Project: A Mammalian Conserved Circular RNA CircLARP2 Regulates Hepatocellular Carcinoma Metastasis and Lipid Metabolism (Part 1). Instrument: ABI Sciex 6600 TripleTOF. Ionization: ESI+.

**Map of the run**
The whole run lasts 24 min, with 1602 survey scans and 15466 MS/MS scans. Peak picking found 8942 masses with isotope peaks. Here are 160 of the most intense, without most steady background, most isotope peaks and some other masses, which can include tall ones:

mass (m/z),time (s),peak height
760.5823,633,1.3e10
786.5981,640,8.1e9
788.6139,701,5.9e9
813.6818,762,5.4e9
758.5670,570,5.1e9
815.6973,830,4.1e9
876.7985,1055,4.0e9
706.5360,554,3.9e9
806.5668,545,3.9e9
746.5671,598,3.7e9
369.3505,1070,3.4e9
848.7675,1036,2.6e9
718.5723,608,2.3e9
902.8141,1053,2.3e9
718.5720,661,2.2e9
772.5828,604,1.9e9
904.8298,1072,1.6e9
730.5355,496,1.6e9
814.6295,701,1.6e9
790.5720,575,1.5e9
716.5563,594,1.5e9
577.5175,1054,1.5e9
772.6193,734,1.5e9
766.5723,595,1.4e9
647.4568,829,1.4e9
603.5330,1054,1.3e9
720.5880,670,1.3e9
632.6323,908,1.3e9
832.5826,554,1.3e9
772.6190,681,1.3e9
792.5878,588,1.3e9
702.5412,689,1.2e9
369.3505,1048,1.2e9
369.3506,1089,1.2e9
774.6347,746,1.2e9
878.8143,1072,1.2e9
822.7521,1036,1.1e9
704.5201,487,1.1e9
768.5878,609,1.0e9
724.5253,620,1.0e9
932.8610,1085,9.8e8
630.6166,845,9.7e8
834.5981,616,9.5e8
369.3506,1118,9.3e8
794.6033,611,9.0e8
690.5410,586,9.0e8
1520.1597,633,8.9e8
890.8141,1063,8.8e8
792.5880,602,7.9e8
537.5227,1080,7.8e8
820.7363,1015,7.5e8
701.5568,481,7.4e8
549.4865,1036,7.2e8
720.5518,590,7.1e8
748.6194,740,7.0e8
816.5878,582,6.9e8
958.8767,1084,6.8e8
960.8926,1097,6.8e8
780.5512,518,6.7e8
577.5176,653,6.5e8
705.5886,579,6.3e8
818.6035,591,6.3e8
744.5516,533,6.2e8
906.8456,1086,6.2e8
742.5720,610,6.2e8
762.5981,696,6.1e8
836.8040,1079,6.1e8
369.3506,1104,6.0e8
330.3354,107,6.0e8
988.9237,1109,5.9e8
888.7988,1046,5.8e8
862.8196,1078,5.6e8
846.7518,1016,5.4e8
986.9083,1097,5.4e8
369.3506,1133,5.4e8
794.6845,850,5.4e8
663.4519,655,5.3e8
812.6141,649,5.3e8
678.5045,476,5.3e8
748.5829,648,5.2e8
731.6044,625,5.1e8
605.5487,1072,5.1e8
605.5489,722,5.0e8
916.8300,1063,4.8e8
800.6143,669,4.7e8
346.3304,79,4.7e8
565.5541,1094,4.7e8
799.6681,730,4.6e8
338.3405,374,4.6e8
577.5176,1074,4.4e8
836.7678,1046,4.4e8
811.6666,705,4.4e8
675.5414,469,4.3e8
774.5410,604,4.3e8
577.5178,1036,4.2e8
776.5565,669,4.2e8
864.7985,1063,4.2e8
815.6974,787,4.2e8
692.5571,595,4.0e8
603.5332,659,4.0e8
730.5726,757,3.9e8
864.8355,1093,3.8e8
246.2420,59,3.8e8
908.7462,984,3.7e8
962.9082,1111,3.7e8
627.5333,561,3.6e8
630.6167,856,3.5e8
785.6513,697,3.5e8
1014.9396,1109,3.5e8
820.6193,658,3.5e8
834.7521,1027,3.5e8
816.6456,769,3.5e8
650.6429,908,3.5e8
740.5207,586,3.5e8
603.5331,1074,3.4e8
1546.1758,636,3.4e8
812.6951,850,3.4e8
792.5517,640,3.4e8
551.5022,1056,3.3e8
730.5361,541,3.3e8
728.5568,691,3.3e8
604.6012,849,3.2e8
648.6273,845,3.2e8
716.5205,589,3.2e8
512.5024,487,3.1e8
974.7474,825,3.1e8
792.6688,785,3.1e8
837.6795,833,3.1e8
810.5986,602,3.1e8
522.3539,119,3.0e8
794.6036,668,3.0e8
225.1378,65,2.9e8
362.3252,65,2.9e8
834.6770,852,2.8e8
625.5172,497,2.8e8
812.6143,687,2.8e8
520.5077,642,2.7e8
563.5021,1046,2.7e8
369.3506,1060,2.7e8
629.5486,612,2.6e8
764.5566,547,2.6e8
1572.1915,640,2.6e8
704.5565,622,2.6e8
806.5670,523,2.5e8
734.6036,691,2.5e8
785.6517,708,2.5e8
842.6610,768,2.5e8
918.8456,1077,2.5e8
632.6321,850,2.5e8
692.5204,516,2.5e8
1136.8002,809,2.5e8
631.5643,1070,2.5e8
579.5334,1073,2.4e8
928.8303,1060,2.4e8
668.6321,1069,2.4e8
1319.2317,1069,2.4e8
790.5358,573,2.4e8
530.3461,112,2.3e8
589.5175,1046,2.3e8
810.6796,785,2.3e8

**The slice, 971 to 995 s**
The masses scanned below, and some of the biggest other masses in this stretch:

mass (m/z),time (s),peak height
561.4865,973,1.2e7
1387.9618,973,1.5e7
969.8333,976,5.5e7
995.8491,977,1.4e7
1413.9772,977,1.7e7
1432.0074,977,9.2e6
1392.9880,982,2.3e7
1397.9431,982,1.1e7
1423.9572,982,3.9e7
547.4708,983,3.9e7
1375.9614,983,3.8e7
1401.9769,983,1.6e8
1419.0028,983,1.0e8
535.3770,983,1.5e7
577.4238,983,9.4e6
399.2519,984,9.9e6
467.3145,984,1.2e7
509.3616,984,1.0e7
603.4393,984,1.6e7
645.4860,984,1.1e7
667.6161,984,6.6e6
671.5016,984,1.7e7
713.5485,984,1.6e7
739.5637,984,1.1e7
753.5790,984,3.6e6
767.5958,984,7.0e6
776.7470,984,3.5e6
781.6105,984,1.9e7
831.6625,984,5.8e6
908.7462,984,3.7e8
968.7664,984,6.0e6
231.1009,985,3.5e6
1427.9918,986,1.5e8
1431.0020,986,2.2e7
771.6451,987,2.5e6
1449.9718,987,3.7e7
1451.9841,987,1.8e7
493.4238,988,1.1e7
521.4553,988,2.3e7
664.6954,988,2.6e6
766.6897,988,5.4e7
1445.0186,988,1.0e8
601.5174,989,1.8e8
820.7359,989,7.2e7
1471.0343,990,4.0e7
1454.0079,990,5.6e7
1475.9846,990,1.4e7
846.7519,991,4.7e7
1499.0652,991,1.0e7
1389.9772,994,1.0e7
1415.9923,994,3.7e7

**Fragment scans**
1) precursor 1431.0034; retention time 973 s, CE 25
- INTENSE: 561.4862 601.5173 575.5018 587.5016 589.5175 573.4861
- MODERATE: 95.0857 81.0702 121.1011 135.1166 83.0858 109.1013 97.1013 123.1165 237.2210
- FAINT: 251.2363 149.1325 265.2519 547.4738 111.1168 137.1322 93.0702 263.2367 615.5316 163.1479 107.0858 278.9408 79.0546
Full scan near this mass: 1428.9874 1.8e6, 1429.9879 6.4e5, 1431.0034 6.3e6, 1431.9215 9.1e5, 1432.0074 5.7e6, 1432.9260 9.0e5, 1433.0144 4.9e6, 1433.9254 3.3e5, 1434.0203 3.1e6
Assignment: By mass alone: 163.1479 C12H19+, 149.1325 C11H17+, 137.1322 C10H17+, 135.1166 C10H15+, 123.1165 C9H15+, 121.1011 C9H13+, 111.1168 C8H15+, 109.1013 C8H13+, 107.0858 C8H11+, 97.1013 C7H13+, 95.0857 C7H11+, 93.0702 C7H9+, 83.0858 C6H11+, 81.0702 C6H9+.

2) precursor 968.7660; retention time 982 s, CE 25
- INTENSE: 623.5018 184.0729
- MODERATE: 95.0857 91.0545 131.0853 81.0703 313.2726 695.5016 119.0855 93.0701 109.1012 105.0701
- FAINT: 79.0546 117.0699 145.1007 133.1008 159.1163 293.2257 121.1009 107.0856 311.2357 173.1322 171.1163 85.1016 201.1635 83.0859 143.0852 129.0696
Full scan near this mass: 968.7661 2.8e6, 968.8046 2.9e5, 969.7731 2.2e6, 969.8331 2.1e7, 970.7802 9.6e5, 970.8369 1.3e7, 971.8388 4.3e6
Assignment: [M+NH4]+ of TG 60:12, C63H98O6 (rule-based lipid annotation).
Peak assignments:
79.0546 C6H7+
81.0703 C6H9+
83.0859 C6H11+
85.1016 C6H13+
91.0545 C7H7+
93.0701 C7H9+
95.0857 C7H11+
105.0701 C8H9+
107.0856 C8H11+
109.1012 C8H13+
117.0699 C9H9+
119.0855 C9H11+
121.1009 C9H13+
129.0696 C10H9+
131.0853 C10H11+
133.1008 C10H13+
143.0852 C11H11+
145.1007 C11H13+
159.1163 C12H15+
171.1163 C13H15+
173.1322 C13H17+
201.1635 C15H21+
293.2257 C22H29+
623.5018 C41H67O4+
695.5016 C47H67O4+

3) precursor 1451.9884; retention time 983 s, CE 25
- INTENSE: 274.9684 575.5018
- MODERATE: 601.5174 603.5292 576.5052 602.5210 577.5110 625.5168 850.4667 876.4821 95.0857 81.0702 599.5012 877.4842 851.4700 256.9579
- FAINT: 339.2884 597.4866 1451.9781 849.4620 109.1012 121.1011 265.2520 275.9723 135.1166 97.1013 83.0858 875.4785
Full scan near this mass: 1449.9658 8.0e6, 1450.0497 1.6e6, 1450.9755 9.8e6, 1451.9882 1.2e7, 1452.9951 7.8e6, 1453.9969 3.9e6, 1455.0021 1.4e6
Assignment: Best ion formula, uncertain: C81H145O17P2+. A better scan would help confirm this. Some main peaks are unassigned, so the spectrum may be mixed.

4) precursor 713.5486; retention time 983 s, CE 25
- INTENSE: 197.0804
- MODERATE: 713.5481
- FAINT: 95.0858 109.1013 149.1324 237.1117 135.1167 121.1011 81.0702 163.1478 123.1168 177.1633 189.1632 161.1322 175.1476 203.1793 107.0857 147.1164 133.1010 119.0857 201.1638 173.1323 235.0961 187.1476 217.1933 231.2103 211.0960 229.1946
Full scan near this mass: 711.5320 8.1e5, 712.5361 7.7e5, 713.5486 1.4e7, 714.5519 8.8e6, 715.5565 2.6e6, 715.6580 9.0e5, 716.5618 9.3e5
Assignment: Best ion formula, uncertain: C48H73O4+.
Peak assignments:
95.0858 C7H11+
109.1013 C8H13+
121.1011 C9H13+
135.1167 C10H15+
149.1324 C11H17+
197.0804 C10H13O4+
237.1117 C13H17O4+
713.5481 C48H73O4+ precursor

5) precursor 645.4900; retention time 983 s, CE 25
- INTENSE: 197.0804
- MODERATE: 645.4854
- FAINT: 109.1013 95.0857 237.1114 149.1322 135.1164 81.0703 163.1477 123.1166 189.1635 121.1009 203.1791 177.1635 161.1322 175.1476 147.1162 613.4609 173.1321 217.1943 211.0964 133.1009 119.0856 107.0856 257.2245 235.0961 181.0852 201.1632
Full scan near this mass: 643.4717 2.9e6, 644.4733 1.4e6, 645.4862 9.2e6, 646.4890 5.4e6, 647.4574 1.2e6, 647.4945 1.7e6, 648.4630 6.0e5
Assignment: By mass alone: 149.1322 C11H17+, 109.1013 C8H13+, 95.0857 C7H11+. Candidate ion formulas, none certain: C40H69O4S+ 0.39; C36H69O9+ 0.24.

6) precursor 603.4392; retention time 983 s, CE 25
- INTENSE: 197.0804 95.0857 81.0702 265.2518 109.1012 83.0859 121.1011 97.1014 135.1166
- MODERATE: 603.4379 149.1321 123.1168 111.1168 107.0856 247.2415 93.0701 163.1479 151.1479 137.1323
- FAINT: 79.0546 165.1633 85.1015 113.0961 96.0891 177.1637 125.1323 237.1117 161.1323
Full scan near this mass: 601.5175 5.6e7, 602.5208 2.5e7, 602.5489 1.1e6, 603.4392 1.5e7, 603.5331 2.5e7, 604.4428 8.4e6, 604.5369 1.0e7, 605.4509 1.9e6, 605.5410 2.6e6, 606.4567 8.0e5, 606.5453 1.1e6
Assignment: Best ion formula, uncertain: C40H59O4+. The spectrum may be mixed.
Peak assignments:
79.0546 C6H7+
81.0702 C6H9+
83.0859 C6H11+
85.1015 C6H13+
93.0701 C7H9+
95.0857 C7H11+
97.1014 C7H13+
107.0856 C8H11+
109.1012 C8H13+
111.1168 C8H15+
113.0961 C7H13O+
121.1011 C9H13+
123.1168 C9H15+
125.1323 C9H17+
135.1166 C10H15+
137.1323 C10H17+
149.1321 C11H17+
151.1479 C11H19+
161.1323 C12H17+
163.1479 C12H19+
165.1633 C12H21+
177.1637 C13H21+
197.0804 C10H13O4+
237.1117 C13H17O4+
247.2415 C18H31+
265.2518 C18H33O+
603.4379 C40H59O4+ precursor

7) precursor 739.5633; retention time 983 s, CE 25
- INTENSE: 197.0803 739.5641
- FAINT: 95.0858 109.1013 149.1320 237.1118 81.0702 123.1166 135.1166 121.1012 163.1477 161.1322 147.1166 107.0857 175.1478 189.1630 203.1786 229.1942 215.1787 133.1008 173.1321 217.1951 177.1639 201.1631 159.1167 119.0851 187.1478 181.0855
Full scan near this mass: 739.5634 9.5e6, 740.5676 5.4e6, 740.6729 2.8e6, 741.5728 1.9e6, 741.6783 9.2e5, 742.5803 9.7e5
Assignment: Candidate ion formulas, none certain: C50H75O4+ 0.70. If right, neutral C50H74O4, [M+H]+. If C50H75O4+: fragment formulas: 237.1118 C13H17O4+, 197.0803 C10H13O4+, 163.1477 C12H19+, 149.1320 C11H17+, 135.1166 C10H15+, 123.1166 C9H15+, 121.1012 C9H13+, 109.1013 C8H13+, 95.0858 C7H11+, 81.0702 C6H9+.

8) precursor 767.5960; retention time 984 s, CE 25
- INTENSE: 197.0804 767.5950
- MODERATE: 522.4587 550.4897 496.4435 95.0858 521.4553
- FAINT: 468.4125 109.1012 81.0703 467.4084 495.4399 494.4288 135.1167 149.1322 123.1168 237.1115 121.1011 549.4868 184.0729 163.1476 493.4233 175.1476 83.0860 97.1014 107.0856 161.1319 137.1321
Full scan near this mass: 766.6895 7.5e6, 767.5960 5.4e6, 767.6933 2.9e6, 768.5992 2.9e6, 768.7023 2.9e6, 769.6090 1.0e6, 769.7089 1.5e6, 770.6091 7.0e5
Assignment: By mass alone: 149.1322 C11H17+, 135.1167 C10H15+, 123.1168 C9H15+, 109.1012 C8H13+, 95.0858 C7H11+, 81.0703 C6H9+.

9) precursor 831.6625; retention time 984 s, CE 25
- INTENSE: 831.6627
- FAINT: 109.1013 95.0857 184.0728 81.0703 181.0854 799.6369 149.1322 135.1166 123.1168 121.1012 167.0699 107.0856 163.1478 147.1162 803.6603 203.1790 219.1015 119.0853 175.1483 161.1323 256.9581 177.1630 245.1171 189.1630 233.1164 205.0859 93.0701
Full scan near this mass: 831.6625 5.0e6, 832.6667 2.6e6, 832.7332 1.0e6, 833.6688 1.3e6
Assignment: Precursor loses CH4O to 799.6369. By mass alone: 163.1478 C12H19+, 161.1323 C12H17+, 149.1322 C11H17+, 135.1166 C10H15+, 123.1168 C9H15+, 121.1012 C9H13+, 119.0853 C9H11+, 109.1013 C8H13+, 107.0856 C8H11+, 95.0857 C7H11+, 93.0701 C7H9+, 81.0703 C6H9+.

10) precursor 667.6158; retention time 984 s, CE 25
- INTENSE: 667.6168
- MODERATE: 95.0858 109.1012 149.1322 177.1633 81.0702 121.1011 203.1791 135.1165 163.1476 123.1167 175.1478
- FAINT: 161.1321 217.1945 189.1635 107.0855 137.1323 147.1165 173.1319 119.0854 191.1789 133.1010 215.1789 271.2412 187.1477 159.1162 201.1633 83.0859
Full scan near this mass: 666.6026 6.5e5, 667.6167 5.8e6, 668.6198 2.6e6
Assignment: Candidate ion formulas, none certain: C49H79+ 0.67. If right, neutral C49H78, [M+H]+. If C49H79+: peaks explained: 271.2412 C20H31+, 217.1945 C16H25+, 215.1789 C16H23+, 203.1791 C15H23+, 201.1633 C15H21+, 191.1789 C14H23+, 189.1635 C14H21+, 187.1477 C14H19+, 177.1633 C13H21+, 175.1478 C13H19+, 173.1319 C13H17+, 163.1476 C12H19+, 161.1321 C12H17+, 159.1162 C12H15+, 149.1322 C11H17+, 147.1165 C11H15+, 137.1323 C10H17+, 135.1165 C10H15+, 133.1010 C10H13+, 123.1167 C9H15+, 121.1011 C9H13+, 119.0854 C9H11+, 109.1012 C8H13+, 107.0855 C8H11+, 95.0858 C7H11+, 83.0859 C6H11+, 81.0702 C6H9+.

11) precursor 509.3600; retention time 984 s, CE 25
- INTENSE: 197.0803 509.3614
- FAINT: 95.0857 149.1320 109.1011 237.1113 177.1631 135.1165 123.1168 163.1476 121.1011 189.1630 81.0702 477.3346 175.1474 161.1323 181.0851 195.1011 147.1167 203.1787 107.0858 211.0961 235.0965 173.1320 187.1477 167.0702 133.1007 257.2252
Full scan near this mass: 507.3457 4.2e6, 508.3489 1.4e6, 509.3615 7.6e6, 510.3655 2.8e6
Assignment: Best ion formula, uncertain: C33H49O4+.
Peak assignments:
95.0857 C7H11+
109.1011 C8H13+
121.1011 C9H13+
123.1168 C9H15+
135.1165 C10H15+
149.1320 C11H17+
163.1476 C12H19+
177.1631 C13H21+
189.1630 C14H21+
197.0803 C10H13O4+
237.1113 C13H17O4+
509.3614 C33H49O4+ precursor

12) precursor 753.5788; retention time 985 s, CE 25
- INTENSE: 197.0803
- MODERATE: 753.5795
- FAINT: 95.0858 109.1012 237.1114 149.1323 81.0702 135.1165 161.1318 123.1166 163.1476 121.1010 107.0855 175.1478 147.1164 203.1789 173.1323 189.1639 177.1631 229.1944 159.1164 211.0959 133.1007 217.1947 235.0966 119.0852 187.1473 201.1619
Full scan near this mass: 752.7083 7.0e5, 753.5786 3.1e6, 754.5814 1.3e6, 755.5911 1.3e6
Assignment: By mass alone: 109.1012 C8H13+, 95.0858 C7H11+.

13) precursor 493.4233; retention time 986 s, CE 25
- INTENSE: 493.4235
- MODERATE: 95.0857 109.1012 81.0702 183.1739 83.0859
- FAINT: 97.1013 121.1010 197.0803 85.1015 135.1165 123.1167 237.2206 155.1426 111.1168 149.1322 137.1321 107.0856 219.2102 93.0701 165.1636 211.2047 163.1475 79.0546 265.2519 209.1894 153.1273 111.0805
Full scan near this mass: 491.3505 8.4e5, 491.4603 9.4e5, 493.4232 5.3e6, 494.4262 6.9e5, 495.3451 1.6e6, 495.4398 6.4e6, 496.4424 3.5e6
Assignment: The ion is C31H57O4+. Likely class: Glycerolipids.
Peak assignments:
79.0546 C6H7+
81.0702 C6H9+
83.0859 C6H11+
85.1015 C6H13+
93.0701 C7H9+
95.0857 C7H11+
97.1013 C7H13+
107.0856 C8H11+
109.1012 C8H13+
111.0805 C7H11O+
111.1168 C8H15+
121.1010 C9H13+
123.1167 C9H15+
135.1165 C10H15+
137.1321 C10H17+
149.1322 C11H17+
153.1273 C10H17O+
155.1426 C10H19O+
163.1475 C12H19+
165.1636 C12H21+
183.1739 C12H23O+
197.0803 C10H13O4+
209.1894 C14H25O+
219.2102 C16H27+
237.2206 C16H29O+
265.2519 C18H33O+
493.4235 C31H57O4+ precursor

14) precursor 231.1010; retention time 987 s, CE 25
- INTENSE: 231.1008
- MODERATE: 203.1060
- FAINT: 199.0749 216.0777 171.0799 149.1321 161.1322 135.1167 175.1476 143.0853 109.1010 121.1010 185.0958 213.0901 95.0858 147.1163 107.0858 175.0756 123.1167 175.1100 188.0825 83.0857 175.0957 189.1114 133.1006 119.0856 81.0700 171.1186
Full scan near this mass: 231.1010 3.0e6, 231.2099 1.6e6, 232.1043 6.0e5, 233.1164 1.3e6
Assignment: The ion is C14H15O3+.
Peak assignments:
81.0700 C6H9+
83.0857 C6H11+
95.0858 C7H11+
107.0858 C8H11+
119.0856 C9H11+
133.1006 C10H13+ (C4H2O3 lost)
143.0853 C11H11+ (C3H4O3 lost)
147.1163 C11H15+ (C3O3 lost)
171.0799 C12H11O+ (C2H4O2 lost)
175.0756 C11H11O2+ (C3H4O lost)
185.0958 C13H13O+ (CH2O2 lost)
188.0825 C12H12O2+•
199.0749 C13H11O2+ (CH4O lost)
203.1060 C13H15O2+ (CO lost)
216.0777 C13H12O3+•
231.1008 C14H15O3+ precursor

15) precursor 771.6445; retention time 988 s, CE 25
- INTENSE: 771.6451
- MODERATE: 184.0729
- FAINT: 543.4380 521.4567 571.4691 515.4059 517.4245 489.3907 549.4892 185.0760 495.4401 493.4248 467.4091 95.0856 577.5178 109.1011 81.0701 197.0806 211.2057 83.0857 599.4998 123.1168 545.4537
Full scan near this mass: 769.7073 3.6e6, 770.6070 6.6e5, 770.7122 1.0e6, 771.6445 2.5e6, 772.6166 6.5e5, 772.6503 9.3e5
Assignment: By mass alone: 109.1011 C8H13+, 95.0856 C7H11+, 83.0857 C6H11+, 81.0701 C6H9+.

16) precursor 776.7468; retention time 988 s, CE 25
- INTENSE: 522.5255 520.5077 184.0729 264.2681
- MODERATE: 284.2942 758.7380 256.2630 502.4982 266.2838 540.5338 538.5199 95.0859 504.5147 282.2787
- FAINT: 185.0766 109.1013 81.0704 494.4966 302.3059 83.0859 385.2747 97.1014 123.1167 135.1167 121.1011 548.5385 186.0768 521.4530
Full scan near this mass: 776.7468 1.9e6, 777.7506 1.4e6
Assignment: Precursor loses H2O to 758.7380. By mass alone: 123.1167 C9H15+, 109.1013 C8H13+, 97.1014 C7H13+, 95.0859 C7H11+, 83.0859 C6H11+, 81.0704 C6H9+.

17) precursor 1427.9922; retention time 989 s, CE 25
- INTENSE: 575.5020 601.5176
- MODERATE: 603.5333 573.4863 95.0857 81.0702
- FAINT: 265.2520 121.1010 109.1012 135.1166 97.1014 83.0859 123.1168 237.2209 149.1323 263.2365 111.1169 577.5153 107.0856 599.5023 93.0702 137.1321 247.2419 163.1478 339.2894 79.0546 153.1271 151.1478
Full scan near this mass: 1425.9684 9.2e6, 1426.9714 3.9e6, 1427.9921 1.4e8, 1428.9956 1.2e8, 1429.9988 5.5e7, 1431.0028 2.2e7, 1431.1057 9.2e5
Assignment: The ion is C79H145O17P2+. Some main peaks are unassigned, so the spectrum may be mixed.

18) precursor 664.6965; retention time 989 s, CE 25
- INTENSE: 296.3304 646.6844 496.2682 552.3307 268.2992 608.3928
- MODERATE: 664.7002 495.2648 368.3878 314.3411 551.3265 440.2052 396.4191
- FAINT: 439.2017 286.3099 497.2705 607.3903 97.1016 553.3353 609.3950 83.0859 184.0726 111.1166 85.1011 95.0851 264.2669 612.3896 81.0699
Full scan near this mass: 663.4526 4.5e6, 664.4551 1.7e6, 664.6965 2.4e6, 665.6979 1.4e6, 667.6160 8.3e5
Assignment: Ion C44H90NO2+, likely [M+H]+ of C44H89NO2; structure open.
Peak assignments:
97.1016 C7H13+
268.2992 C18H38N+
286.3099 C18H40NO+
296.3304 C20H42N+
314.3411 C20H44NO+
368.3878 C24H50NO+
396.4191 C26H54NO+
646.6844 C44H88NO+ (H2O lost)
664.7002 C44H90NO2+ precursor

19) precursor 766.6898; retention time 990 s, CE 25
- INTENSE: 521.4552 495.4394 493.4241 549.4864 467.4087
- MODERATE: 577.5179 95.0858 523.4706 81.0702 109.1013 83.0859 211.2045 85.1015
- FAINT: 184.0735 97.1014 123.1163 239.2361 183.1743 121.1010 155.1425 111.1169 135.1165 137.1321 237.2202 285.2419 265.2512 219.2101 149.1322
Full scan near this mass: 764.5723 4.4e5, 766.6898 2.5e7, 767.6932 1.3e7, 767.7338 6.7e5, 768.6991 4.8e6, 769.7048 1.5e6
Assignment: Level 3: TG 44:1 | C47H88O6 | [M+NH4]+.
Peak assignments:
81.0702 C6H9+
83.0859 C6H11+
85.1015 C6H13+
95.0858 C7H11+
97.1014 C7H13+
109.1013 C8H13+
111.1169 C8H15+
121.1010 C9H13+
123.1163 C9H15+
135.1165 C10H15+
137.1321 C10H17+
155.1425 C10H19O+
183.1743 C12H23O+
239.2361 C16H31O+
285.2419 C17H33O3+
467.4087 C29H55O4+
493.4241 C31H57O4+
495.4394 C31H59O4+
521.4552 C33H61O4+
523.4706 C33H63O4+
549.4864 C35H65O4+
577.5179 C37H69O4+

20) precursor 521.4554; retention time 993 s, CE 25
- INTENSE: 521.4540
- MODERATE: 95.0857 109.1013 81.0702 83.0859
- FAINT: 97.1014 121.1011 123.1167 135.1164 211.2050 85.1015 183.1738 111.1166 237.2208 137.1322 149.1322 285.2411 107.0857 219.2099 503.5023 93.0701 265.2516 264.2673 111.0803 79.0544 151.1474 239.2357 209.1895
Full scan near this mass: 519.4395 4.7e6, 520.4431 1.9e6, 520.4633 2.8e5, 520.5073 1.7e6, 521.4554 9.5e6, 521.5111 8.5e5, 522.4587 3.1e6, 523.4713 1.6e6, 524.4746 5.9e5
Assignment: Comes out with scan 19, which has this ion among its fragments, so it may be a piece broken off in the ion source. Going by this scan only: The ion is C33H61O4+. Likely class: Glycerolipids.
Peak assignments:
79.0544 C6H7+
81.0702 C6H9+
83.0859 C6H11+
85.1015 C6H13+
93.0701 C7H9+
95.0857 C7H11+
97.1014 C7H13+
107.0857 C8H11+
109.1013 C8H13+
111.0803 C7H11O+
111.1166 C8H15+
121.1011 C9H13+
123.1167 C9H15+
135.1164 C10H15+
137.1322 C10H17+
149.1322 C11H17+
151.1474 C11H19+
183.1738 C12H23O+
209.1895 C14H25O+
211.2050 C14H27O+
219.2099 C16H27+
237.2208 C16H29O+
521.4540 C33H61O4+ precursor

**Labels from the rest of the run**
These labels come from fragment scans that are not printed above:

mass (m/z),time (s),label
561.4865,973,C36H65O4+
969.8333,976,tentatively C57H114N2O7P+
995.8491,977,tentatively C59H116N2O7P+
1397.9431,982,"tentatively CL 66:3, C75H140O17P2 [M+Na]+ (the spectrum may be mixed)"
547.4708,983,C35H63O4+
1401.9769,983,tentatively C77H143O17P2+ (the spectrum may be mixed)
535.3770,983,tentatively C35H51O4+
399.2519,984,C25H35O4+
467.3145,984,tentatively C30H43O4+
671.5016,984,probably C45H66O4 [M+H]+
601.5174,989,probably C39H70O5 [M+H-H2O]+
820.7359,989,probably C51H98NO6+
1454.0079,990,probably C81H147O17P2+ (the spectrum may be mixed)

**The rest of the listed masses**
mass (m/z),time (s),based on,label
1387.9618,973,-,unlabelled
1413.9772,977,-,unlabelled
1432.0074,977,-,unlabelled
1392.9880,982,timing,probably [M+NH4]+ of the molecule that gives 1397.9431 (tentatively CL 66:3)
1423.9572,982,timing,probably [M+Na]+ of the molecule that gives 1401.9769 (tentatively C77H142O17P2)
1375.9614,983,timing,probably [M+H]+ of the molecule that gives 1397.9431 (tentatively CL 66:3)
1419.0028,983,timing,probably [M+NH4]+ of the molecule that gives 1401.9769 (tentatively C77H142O17P2)
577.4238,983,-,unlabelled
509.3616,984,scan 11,tentatively C33H49O4+
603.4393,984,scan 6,tentatively C40H59O4+ (the spectrum may be mixed)
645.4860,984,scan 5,unlabelled
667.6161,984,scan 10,unlabelled
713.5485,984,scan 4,tentatively C48H73O4+
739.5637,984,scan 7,unlabelled
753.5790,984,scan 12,unlabelled
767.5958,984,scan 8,unlabelled
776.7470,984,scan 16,unlabelled
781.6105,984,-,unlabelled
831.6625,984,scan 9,unlabelled
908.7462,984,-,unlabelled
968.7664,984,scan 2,"TG 60:12, C63H98O6 [M+NH4]+"
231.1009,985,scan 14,C14H15O3+
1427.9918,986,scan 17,"probably C79H145O17P2+ (the spectrum may be mixed), which with 1449.9718 and 1445.0186 fits [M+H]+ of C79H144O17P2"
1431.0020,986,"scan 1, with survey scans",probably an isotope peak of 1427.9918
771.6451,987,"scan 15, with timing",probably [M+Na]+ of the molecule that gives 766.6897 (TG 44:1)
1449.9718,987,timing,probably [M+Na]+ of the molecule that gives 1427.9918 (C79H144O17P2)
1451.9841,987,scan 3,tentatively C81H145O17P2+ (the spectrum may be mixed)
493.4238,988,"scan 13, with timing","C31H57O4+, probably an in-source fragment of the molecule that gives 766.6897 (TG 44:1)"
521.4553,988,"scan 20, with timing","C33H61O4+, probably an in-source fragment of the molecule that gives 766.6897 (TG 44:1)"
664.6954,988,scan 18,probably C44H89NO2 [M+H]+
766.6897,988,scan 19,"TG 44:1, C47H88O6 [M+NH4]+"
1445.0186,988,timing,probably [M+NH4]+ of the molecule that gives 1427.9918 (C79H144O17P2)
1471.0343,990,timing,probably [M+NH4]+ of the molecule that gives 1454.0079 (C81H146O17P2)
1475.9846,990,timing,probably [M+Na]+ of the molecule that gives 1454.0079 (C81H146O17P2)
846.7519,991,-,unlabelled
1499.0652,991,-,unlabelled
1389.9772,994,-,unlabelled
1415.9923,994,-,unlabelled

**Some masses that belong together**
- At 982 s, 3 masses probably come from one molecule, tentatively CL 66:3 (C75H140O17P2): 1397.9431 [M+Na]+, 1375.9614 [M+H]+ and 1392.9880 [M+NH4]+.
- At 983 s, 3 masses probably come from one molecule, C77H142O17P2: 1401.9769 [M+H]+, 1423.9572 [M+Na]+ and 1419.0028 [M+NH4]+.
- At 986 s, 3 masses probably come from one molecule, C79H144O17P2: 1427.9918 [M+H]+, 1449.9718 [M+Na]+ and 1445.0186 [M+NH4]+.
- At 988 s, 4 masses probably come from one molecule, TG 44:1 (C47H88O6): 766.6897 [M+NH4]+, 771.6451 [M+Na]+, 493.4238 fragment and 521.4553 fragment.
- At 990 s, 3 masses probably come from one molecule, C81H146O17P2: 1454.0079 [M+H]+, 1475.9846 [M+Na]+ and 1471.0343 [M+NH4]+.